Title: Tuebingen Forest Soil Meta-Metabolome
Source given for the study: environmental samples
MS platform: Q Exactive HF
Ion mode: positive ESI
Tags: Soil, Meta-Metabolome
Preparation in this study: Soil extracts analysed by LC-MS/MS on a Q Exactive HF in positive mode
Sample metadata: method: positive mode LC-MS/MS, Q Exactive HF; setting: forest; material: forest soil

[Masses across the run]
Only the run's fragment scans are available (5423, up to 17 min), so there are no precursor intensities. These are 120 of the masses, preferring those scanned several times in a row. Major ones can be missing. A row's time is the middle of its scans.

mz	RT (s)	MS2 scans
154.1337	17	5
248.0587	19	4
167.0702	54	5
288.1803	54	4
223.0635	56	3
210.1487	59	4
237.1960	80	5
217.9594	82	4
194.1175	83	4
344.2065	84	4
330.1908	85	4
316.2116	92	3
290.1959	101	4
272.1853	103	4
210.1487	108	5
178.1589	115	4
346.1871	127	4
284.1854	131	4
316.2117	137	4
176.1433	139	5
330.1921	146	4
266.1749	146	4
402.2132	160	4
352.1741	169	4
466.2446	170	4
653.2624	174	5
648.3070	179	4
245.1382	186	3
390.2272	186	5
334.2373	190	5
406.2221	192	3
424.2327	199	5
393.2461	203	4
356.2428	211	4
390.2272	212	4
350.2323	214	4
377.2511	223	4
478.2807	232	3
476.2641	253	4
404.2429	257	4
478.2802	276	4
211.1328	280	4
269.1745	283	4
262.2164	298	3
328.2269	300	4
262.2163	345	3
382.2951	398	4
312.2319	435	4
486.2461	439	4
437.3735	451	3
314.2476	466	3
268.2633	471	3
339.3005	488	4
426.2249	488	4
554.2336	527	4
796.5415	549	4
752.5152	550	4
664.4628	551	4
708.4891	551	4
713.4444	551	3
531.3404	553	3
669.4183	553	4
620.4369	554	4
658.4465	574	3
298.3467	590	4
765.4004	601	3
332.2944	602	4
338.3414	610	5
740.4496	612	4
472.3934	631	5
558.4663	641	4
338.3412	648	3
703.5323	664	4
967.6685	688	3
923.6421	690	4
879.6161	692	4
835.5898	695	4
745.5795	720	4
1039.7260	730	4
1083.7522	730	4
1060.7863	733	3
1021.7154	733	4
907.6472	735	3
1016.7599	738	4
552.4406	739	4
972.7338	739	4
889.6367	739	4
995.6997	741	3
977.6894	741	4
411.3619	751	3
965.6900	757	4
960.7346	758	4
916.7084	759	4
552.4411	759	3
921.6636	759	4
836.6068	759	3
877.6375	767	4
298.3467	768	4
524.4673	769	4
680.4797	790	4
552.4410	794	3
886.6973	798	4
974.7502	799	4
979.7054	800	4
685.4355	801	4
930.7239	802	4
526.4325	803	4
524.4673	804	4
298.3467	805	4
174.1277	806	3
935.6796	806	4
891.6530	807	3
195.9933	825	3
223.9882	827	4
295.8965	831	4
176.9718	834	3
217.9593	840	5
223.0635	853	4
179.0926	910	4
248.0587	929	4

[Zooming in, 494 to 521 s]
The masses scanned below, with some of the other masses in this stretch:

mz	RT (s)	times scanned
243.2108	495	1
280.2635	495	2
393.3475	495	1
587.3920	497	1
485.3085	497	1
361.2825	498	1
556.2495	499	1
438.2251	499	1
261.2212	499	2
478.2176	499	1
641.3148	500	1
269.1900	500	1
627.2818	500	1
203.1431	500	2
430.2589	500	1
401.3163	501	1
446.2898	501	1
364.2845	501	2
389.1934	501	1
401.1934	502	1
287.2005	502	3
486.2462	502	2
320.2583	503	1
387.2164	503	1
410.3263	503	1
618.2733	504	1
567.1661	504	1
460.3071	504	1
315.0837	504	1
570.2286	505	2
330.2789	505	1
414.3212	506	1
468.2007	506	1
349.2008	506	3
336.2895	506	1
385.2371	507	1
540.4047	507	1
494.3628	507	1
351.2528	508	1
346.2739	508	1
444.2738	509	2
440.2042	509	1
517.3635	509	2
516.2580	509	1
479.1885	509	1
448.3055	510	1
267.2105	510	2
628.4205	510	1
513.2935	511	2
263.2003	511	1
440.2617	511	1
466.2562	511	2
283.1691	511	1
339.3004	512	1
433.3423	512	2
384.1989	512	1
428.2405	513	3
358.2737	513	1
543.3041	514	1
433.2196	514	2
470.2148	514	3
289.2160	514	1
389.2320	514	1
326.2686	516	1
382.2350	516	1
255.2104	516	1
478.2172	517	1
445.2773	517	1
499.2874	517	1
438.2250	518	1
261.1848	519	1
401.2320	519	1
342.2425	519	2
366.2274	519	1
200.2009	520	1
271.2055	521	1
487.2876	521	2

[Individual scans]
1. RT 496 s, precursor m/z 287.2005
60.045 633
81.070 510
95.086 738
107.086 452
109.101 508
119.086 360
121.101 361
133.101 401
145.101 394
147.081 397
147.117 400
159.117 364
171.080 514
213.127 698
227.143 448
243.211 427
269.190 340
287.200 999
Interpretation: Composition C19H27O2+; not identified further. (p = 1.00).
Assigned peaks:
- m/z 287.200 C19H27O2+ (precursor)
- m/z 269.190 C19H25O+
- m/z 243.211 C18H27+
- m/z 227.143 C16H19O+
- m/z 213.127 C15H17O+
- m/z 171.080 C12H11O+
- m/z 147.081 C10H11O+
- m/z 119.086 C9H11+
- m/z 109.101 C8H13+
- m/z 107.086 C8H11+
- m/z 95.086 C7H11+
- m/z 81.070 C6H9+

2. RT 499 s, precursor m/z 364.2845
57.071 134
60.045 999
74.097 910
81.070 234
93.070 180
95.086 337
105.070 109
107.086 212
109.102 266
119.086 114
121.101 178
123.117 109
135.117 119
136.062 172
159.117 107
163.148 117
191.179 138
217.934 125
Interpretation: Composition C22H38NO3+; not identified further. (p = 1.00).
Assigned peaks:
- m/z 191.179 C14H23+
- m/z 163.148 C12H19+
- m/z 119.086 C9H11+
- m/z 109.102 C8H13+
- m/z 107.086 C8H11+
- m/z 105.070 C8H9+
- m/z 95.086 C7H11+
- m/z 93.070 C7H9+
- m/z 81.070 C6H9+
- m/z 74.097 C4H12N+
- m/z 60.045 C2H6NO+
- m/z 57.071 C4H9+

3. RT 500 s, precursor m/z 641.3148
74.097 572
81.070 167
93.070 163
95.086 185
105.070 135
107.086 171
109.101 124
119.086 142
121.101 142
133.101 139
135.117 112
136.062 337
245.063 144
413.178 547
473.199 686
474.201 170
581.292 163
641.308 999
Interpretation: Low-mass fragments fit 119.086 C9H11+, 109.101 C8H13+, 107.086 C8H11+, 105.070 C8H9+, 95.086 C7H11+, 93.070 C7H9+, 74.097 C4H12N+. Formula: undetermined. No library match.

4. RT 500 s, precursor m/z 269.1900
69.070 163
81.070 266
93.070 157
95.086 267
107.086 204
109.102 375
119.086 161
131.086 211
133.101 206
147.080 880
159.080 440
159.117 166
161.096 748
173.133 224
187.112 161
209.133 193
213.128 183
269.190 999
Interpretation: Composition C19H25O+; not identified further. May be an in-source fragment. (p = 1.00).
Assigned peaks:
- m/z 269.190 C19H25O+ (precursor)
- m/z 213.128 C15H17O+
- m/z 209.133 C16H17+
- m/z 187.112 C13H15O+
- m/z 161.096 C11H13O+
- m/z 159.080 C11H11O+
- m/z 147.080 C10H11O+
- m/z 119.086 C9H11+
- m/z 109.102 C8H13+
- m/z 107.086 C8H11+
- m/z 95.086 C7H11+
- m/z 93.070 C7H9+
- m/z 81.070 C6H9+
- m/z 69.070 C5H9+

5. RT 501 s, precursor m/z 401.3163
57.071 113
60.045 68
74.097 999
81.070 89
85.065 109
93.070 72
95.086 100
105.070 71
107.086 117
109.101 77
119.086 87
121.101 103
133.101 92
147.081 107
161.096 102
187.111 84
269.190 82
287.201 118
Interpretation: Low-mass fragments fit 161.096 C11H13O+, 119.086 C9H11+, 109.101 C8H13+, 107.086 C8H11+, 105.070 C8H9+, 95.086 C7H11+, 93.070 C7H9+. Formula: undetermined. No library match.

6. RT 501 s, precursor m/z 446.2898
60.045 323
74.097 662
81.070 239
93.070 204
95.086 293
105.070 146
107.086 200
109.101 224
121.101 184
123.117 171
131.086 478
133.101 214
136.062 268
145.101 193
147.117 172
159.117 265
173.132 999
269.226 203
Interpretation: Composition C26H40NO5+; not identified further. (p = 0.98).
Assigned peaks:
- m/z 269.226 C20H29+
- m/z 109.101 C8H13+
- m/z 107.086 C8H11+
- m/z 105.070 C8H9+
- m/z 95.086 C7H11+
- m/z 93.070 C7H9+
- m/z 81.070 C6H9+
- m/z 74.097 C4H12N+
- m/z 60.045 C2H6NO+

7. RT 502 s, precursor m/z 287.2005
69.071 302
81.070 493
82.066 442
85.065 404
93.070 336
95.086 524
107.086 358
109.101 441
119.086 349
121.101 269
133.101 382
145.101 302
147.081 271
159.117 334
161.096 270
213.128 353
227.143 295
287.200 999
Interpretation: Composition C19H27O2+; not identified further. (p = 1.00).
Assigned peaks:
- m/z 287.200 C19H27O2+ (precursor)
- m/z 227.143 C16H19O+
- m/z 213.128 C15H17O+
- m/z 161.096 C11H13O+
- m/z 147.081 C10H11O+
- m/z 119.086 C9H11+
- m/z 109.101 C8H13+
- m/z 107.086 C8H11+
- m/z 95.086 C7H11+
- m/z 93.070 C7H9+
- m/z 85.065 C5H9O+
- m/z 81.070 C6H9+
- m/z 69.071 C5H9+

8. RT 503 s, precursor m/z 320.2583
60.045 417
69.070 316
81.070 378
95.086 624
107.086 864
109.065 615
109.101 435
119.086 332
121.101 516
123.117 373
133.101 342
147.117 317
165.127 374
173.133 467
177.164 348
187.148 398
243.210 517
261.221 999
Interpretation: Composition C20H34NO2+; not identified further. (p = 0.97).
Assigned peaks:
- m/z 261.221 C18H29O+
- m/z 243.210 C18H27+
- m/z 187.148 C14H19+
- m/z 177.164 C13H21+
- m/z 165.127 C11H17O+
- m/z 119.086 C9H11+
- m/z 109.101 C8H13+
- m/z 109.065 C7H9O+
- m/z 107.086 C8H11+
- m/z 95.086 C7H11+
- m/z 81.070 C6H9+
- m/z 69.070 C5H9+
- m/z 60.045 C2H6NO+

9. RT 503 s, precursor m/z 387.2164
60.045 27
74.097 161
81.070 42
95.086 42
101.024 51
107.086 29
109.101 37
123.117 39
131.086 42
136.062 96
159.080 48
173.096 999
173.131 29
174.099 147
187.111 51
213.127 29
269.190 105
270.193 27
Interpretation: C23H31O5+; most likely C23H30O5 as [M+H]+. No structure assigned. (p = 0.96).
Possible structures for C23H30O5 [M+H]+ (probability):
- CC(=O)c1ccc2c(c1)CCC1C(C)(COC(=O)CCC(=O)O)CCCC21C: 0.32
- CC1=C2CCC3(C)CCCC3(OC(=O)CCC(=O)O)C2CC2CCC(=O)C=C12: 0.05
- none of these: 0.63
Assigned peaks:
- m/z 269.190 C19H25O+
- m/z 187.111 C13H15O+
- m/z 173.096 C12H13O+
- m/z 159.080 C11H11O+
- m/z 101.024 C4H5O3+
- m/z 95.086 C7H11+
- m/z 81.070 C6H9+

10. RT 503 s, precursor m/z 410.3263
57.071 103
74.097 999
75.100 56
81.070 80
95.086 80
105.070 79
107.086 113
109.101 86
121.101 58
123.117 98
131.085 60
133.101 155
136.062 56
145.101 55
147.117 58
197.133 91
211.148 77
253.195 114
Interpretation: Composition C24H44NO4+; not identified further. (p = 0.97).
Assigned peaks:
- m/z 211.148 C16H19+
- m/z 197.133 C15H17+
- m/z 109.101 C8H13+
- m/z 107.086 C8H11+
- m/z 105.070 C8H9+
- m/z 95.086 C7H11+
- m/z 81.070 C6H9+
- m/z 57.071 C4H9+

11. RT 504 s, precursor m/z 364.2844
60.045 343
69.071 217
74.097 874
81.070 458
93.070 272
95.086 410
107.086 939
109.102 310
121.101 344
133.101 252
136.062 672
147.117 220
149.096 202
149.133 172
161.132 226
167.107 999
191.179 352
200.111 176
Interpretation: Composition C22H38NO3+; not identified further. (p = 1.00).
Assigned peaks:
- m/z 191.179 C14H23+
- m/z 167.107 C10H15O2+
- m/z 161.132 C12H17+
- m/z 149.133 C11H17+
- m/z 149.096 C10H13O+
- m/z 109.102 C8H13+
- m/z 107.086 C8H11+
- m/z 95.086 C7H11+
- m/z 93.070 C7H9+
- m/z 81.070 C6H9+
- m/z 74.097 C4H12N+
- m/z 69.071 C5H9+
- m/z 60.045 C2H6NO+

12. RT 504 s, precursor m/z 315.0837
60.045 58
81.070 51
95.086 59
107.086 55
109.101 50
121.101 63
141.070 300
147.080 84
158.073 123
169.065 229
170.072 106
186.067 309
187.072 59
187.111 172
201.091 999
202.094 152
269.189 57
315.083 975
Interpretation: Low-mass fragments fit 141.070 C11H9+, 107.086 C8H11+, 95.086 C7H11+, 81.070 C6H9+. Formula candidates: C15H16NaO6+ 0.30. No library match.

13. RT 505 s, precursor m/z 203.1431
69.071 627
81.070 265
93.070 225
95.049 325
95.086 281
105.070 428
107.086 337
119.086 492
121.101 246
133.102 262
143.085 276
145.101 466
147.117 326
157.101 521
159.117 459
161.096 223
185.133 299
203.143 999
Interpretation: Composition C14H19O+; not identified further. (p = 1.00).
Assigned peaks:
- m/z 203.143 C14H19O+ (precursor)
- m/z 185.133 C14H17+
- m/z 161.096 C11H13O+
- m/z 143.085 C11H11+
- m/z 119.086 C9H11+
- m/z 107.086 C8H11+
- m/z 105.070 C8H9+
- m/z 95.086 C7H11+
- m/z 95.049 C6H7O+
- m/z 93.070 C7H9+
- m/z 81.070 C6H9+
- m/z 69.071 C5H9+

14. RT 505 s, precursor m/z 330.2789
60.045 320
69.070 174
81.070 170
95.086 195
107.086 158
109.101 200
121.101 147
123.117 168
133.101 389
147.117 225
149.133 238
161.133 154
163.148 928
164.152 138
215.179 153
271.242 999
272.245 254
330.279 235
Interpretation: Composition C22H36NO+; not identified further. (p = 0.97). Likely class: Prenol lipids.
Assigned peaks:
- m/z 330.279 C22H36NO+ (precursor)
- m/z 271.242 C20H31+
- m/z 215.179 C16H23+
- m/z 163.148 C12H19+
- m/z 161.133 C12H17+
- m/z 149.133 C11H17+
- m/z 109.101 C8H13+
- m/z 107.086 C8H11+
- m/z 95.086 C7H11+
- m/z 81.070 C6H9+
- m/z 69.070 C5H9+
- m/z 60.045 C2H6NO+

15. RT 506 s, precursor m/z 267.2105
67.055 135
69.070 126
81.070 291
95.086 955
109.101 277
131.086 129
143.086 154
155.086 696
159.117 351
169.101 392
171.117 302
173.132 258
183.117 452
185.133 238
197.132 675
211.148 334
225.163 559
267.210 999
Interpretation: Composition C20H27+; not identified further. (p = 1.00).
Assigned peaks:
- m/z 267.210 C20H27+ (precursor)
- m/z 225.163 C17H21+
- m/z 211.148 C16H19+
- m/z 197.132 C15H17+
- m/z 185.133 C14H17+
- m/z 183.117 C14H15+
- m/z 169.101 C13H13+
- m/z 155.086 C12H11+
- m/z 143.086 C11H11+
- m/z 109.101 C8H13+
- m/z 95.086 C7H11+
- m/z 81.070 C6H9+
- m/z 69.070 C5H9+
- m/z 67.055 C5H7+

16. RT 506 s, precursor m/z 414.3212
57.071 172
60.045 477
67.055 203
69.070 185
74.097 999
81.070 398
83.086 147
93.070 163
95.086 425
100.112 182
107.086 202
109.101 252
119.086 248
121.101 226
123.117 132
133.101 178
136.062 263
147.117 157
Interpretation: Ion formula probably C23H44NO5+. A better scan would help confirm this. (p = 0.82).
Assigned peaks:
- m/z 119.086 C9H11+
- m/z 109.101 C8H13+
- m/z 107.086 C8H11+
- m/z 100.112 C6H14N+
- m/z 95.086 C7H11+
- m/z 93.070 C7H9+
- m/z 83.086 C6H11+
- m/z 81.070 C6H9+
- m/z 74.097 C4H12N+
- m/z 69.070 C5H9+
- m/z 67.055 C5H7+
- m/z 60.045 C2H6NO+
- m/z 57.071 C4H9+

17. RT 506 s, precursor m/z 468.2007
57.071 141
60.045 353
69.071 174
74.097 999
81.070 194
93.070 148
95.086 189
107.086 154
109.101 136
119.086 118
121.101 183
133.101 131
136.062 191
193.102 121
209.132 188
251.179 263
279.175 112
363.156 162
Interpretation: Low-mass fragments fit 119.086 C9H11+, 109.101 C8H13+, 107.086 C8H11+, 95.086 C7H11+, 93.070 C7H9+, 81.070 C6H9+. Formula: undetermined. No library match.

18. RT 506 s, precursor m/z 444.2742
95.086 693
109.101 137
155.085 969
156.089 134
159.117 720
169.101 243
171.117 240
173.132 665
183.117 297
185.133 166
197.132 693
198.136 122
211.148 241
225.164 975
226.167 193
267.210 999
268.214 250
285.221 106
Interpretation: Composition C26H38NO5+; not identified further. (p = 0.92).
Assigned peaks:
- m/z 285.221 C20H29O+
- m/z 267.210 C20H27+
- m/z 225.164 C17H21+
- m/z 211.148 C16H19+
- m/z 197.132 C15H17+
- m/z 185.133 C14H17+
- m/z 183.117 C14H15+
- m/z 169.101 C13H13+
- m/z 155.085 C12H11+
- m/z 109.101 C8H13+
- m/z 95.086 C7H11+

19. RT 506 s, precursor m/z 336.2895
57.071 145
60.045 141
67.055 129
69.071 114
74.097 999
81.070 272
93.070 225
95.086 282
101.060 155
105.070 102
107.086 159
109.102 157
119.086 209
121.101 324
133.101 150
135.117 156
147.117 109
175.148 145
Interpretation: Composition C21H38NO2+; not identified further. (p = 1.00).
Assigned peaks:
- m/z 175.148 C13H19+
- m/z 119.086 C9H11+
- m/z 109.102 C8H13+
- m/z 107.086 C8H11+
- m/z 105.070 C8H9+
- m/z 101.060 C5H9O2+
- m/z 95.086 C7H11+
- m/z 93.070 C7H9+
- m/z 81.070 C6H9+
- m/z 69.071 C5H9+
- m/z 67.055 C5H7+
- m/z 57.071 C4H9+

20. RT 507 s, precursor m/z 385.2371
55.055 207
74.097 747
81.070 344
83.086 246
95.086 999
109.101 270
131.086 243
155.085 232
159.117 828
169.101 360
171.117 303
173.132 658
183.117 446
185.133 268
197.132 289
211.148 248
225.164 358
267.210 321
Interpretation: Composition C24H33O4+; not identified further. (p = 1.00).
Assigned peaks:
- m/z 267.210 C20H27+
- m/z 225.164 C17H21+
- m/z 211.148 C16H19+
- m/z 197.132 C15H17+
- m/z 185.133 C14H17+
- m/z 183.117 C14H15+
- m/z 169.101 C13H13+
- m/z 155.085 C12H11+
- m/z 109.101 C8H13+
- m/z 95.086 C7H11+
- m/z 83.086 C6H11+
- m/z 81.070 C6H9+
- m/z 55.055 C4H7+

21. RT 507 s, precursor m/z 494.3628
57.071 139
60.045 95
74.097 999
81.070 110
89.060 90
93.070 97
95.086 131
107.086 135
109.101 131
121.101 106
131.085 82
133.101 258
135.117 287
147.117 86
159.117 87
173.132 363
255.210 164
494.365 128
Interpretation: Composition C32H48NO3+; not identified further. This ion alone may not settle the call. (p = 0.97).
Assigned peaks:
- m/z 494.365 C32H48NO3+ (precursor)
- m/z 255.210 C19H27+
- m/z 109.101 C8H13+
- m/z 107.086 C8H11+
- m/z 95.086 C7H11+
- m/z 93.070 C7H9+
- m/z 81.070 C6H9+
- m/z 74.097 C4H12N+
- m/z 60.045 C2H6NO+
- m/z 57.071 C4H9+

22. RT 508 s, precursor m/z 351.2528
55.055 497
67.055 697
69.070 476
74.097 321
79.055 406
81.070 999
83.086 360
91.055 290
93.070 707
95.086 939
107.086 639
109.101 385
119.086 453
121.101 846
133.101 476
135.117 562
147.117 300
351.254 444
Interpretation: Tentatively the lipid MG 18:4 (C21H34O4, [M+H]+). (p = 0.66).
Assigned peaks:
- m/z 351.254 C21H35O4+ (precursor)
- m/z 119.086 C9H11+
- m/z 109.101 C8H13+
- m/z 107.086 C8H11+
- m/z 95.086 C7H11+
- m/z 93.070 C7H9+
- m/z 91.055 C7H7+
- m/z 83.086 C6H11+
- m/z 81.070 C6H9+
- m/z 79.055 C6H7+
- m/z 69.070 C5H9+
- m/z 67.055 C5H7+
- m/z 55.055 C4H7+

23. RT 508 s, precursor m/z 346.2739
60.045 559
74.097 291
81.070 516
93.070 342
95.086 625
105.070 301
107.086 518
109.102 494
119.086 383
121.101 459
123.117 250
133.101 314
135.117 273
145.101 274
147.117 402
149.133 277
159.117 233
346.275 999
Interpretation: Composition C22H36NO2+; not identified further. (p = 0.99). Likely class: Prenol lipids.
Assigned peaks:
- m/z 346.275 C22H36NO2+ (precursor)
- m/z 149.133 C11H17+
- m/z 119.086 C9H11+
- m/z 109.102 C8H13+
- m/z 107.086 C8H11+
- m/z 105.070 C8H9+
- m/z 95.086 C7H11+
- m/z 93.070 C7H9+
- m/z 81.070 C6H9+
- m/z 74.097 C4H12N+
- m/z 60.045 C2H6NO+

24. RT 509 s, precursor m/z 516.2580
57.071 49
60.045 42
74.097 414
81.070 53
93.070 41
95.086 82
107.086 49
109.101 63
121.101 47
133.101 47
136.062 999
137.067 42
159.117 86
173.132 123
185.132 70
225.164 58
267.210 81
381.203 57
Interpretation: Low-mass fragments fit 109.101 C8H13+, 95.086 C7H11+, 81.070 C6H9+, 74.097 C4H12N+. Formula: undetermined. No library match.

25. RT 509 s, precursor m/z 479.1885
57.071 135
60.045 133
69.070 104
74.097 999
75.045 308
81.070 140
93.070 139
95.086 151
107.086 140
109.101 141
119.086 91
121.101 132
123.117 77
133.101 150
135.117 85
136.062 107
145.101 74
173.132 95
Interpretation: Low-mass fragments fit 119.086 C9H11+, 109.101 C8H13+, 107.086 C8H11+, 95.086 C7H11+, 93.070 C7H9+, 81.070 C6H9+, 75.045 C3H7O2+, 74.097 C4H12N+. Formula: undetermined. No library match.

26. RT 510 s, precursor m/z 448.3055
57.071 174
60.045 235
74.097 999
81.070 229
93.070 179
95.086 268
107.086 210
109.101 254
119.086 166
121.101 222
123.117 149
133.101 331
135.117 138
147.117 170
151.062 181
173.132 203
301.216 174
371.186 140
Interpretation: Ion formula probably C26H42NO5+. (p = 0.88).
Assigned peaks:
- m/z 301.216 C20H29O2+
- m/z 119.086 C9H11+
- m/z 109.101 C8H13+
- m/z 107.086 C8H11+
- m/z 95.086 C7H11+
- m/z 93.070 C7H9+
- m/z 81.070 C6H9+
- m/z 74.097 C4H12N+
- m/z 60.045 C2H6NO+
- m/z 57.071 C4H9+

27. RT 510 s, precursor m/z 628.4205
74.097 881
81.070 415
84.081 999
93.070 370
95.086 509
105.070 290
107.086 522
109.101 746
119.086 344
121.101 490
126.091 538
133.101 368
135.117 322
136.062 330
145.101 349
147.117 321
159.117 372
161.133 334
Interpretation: Formula candidates: C37H58NO7+ 0.79. If C37H58NO7+: fragments: 161.133 C12H17+, 126.091 C7H12NO+, 119.086 C9H11+, 109.101 C8H13+, 107.086 C8H11+, 105.070 C8H9+, 95.086 C7H11+, 93.070 C7H9+, 84.081 C5H10N+, 81.070 C6H9+, 74.097 C4H12N+. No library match.

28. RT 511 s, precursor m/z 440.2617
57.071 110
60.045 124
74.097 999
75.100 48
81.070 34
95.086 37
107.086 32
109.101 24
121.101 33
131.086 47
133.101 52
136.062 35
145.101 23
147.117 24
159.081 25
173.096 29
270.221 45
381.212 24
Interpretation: Low-mass fragments fit 74.097 C4H12N+. Formula candidates: C27H38NO2S+ 0.13; C21H39NNaO7+ 0.09. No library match.

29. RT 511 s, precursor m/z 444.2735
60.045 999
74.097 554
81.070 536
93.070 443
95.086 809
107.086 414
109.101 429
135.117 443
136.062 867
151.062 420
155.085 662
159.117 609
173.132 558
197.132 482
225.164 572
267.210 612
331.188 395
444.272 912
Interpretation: Low-mass fragments fit 155.085 C12H11+, 151.062 C6H7N4O+, 109.101 C8H13+, 107.086 C8H11+, 95.086 C7H11+, 93.070 C7H9+, 81.070 C6H9+, 74.097 C4H12N+. Formula: undetermined. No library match.

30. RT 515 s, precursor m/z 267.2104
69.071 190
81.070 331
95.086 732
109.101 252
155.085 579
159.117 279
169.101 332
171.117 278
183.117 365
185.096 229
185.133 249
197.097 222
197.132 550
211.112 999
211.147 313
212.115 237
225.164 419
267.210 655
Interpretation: Composition C20H27+; not identified further. (p = 1.00).
Assigned peaks:
- m/z 267.210 C20H27+ (precursor)
- m/z 225.164 C17H21+
- m/z 197.132 C15H17+
- m/z 185.133 C14H17+
- m/z 183.117 C14H15+
- m/z 169.101 C13H13+
- m/z 155.085 C12H11+
- m/z 109.101 C8H13+
- m/z 95.086 C7H11+
- m/z 81.070 C6H9+
- m/z 69.071 C5H9+

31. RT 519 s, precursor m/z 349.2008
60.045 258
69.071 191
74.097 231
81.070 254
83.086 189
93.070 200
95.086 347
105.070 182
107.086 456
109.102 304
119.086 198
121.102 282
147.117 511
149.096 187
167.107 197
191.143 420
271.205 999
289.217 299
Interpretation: C20H29O5+; most likely C20H28O5 as [M+H]+. No structure assigned. (p = 0.74).
Assigned peaks:
- m/z 271.205 C19H27O+
- m/z 191.143 C13H19O+
- m/z 167.107 C10H15O2+
- m/z 149.096 C10H13O+
- m/z 119.086 C9H11+
- m/z 109.102 C8H13+
- m/z 107.086 C8H11+
- m/z 105.070 C8H9+
- m/z 95.086 C7H11+
- m/z 93.070 C7H9+
- m/z 83.086 C6H11+
- m/z 81.070 C6H9+
- m/z 69.071 C5H9+

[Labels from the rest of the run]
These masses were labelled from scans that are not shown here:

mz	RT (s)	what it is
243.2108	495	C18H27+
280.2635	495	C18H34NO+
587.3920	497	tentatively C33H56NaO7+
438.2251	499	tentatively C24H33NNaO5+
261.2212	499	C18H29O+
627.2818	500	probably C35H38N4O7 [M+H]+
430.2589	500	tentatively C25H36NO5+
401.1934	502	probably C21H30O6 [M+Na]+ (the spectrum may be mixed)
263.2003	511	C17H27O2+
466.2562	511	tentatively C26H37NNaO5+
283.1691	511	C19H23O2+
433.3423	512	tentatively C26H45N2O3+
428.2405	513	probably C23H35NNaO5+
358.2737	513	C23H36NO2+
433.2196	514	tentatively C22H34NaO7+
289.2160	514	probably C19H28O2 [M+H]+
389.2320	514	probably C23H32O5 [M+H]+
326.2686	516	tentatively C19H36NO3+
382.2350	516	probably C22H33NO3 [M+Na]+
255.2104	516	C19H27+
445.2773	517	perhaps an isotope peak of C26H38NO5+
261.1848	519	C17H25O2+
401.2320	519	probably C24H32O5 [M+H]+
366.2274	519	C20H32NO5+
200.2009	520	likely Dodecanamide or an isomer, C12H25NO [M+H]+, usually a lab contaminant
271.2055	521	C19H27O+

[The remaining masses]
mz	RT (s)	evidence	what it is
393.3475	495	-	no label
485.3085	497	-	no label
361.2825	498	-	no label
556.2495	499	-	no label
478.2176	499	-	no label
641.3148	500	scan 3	no label
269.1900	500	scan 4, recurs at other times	C19H25O+ (perhaps background, or a peak's tail)
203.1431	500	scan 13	C14H19O+
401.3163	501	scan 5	no label
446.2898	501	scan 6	C26H40NO5+
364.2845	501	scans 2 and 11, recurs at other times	C22H38NO3+ (perhaps background, or a peak's tail)
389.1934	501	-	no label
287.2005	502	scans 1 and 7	C19H27O2+
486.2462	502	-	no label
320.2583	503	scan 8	C20H34NO2+
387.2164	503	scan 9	probably C23H30O5 [M+H]+
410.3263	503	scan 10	C24H44NO4+
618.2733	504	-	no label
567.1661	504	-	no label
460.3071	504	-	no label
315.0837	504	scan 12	no label
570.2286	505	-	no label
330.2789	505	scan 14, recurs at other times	C22H36NO+ (perhaps background, or a peak's tail)
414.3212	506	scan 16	tentatively C23H44NO5+
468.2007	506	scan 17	no label
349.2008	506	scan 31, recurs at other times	probably C20H28O5 [M+H]+ (perhaps background, or a peak's tail)
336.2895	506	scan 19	C21H38NO2+
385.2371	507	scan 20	C24H33O4+
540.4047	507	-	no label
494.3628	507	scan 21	probably C32H48NO3+
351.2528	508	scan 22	tentatively MG 18:4, C21H34O4 [M+H]+
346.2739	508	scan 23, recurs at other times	C22H36NO2+ (perhaps background, or a peak's tail)
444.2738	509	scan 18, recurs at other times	C26H38NO5+ (perhaps background, or a peak's tail)
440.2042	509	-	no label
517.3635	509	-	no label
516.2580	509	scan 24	no label
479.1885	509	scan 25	no label
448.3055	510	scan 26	tentatively C26H42NO5+
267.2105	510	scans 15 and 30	C20H27+
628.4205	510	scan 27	no label
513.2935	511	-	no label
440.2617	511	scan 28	no label
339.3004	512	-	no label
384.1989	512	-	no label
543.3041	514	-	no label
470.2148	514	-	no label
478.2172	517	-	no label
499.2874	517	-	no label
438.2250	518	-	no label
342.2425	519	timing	probably [M+H-H2O]+ of the molecule that gives 382.2350 (C22H33NO3)
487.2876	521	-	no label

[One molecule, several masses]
- At 516 s, 2 masses probably come from one molecule, C22H33NO3: 382.2350 [M+Na]+ and 342.2425 [M+H-H2O]+.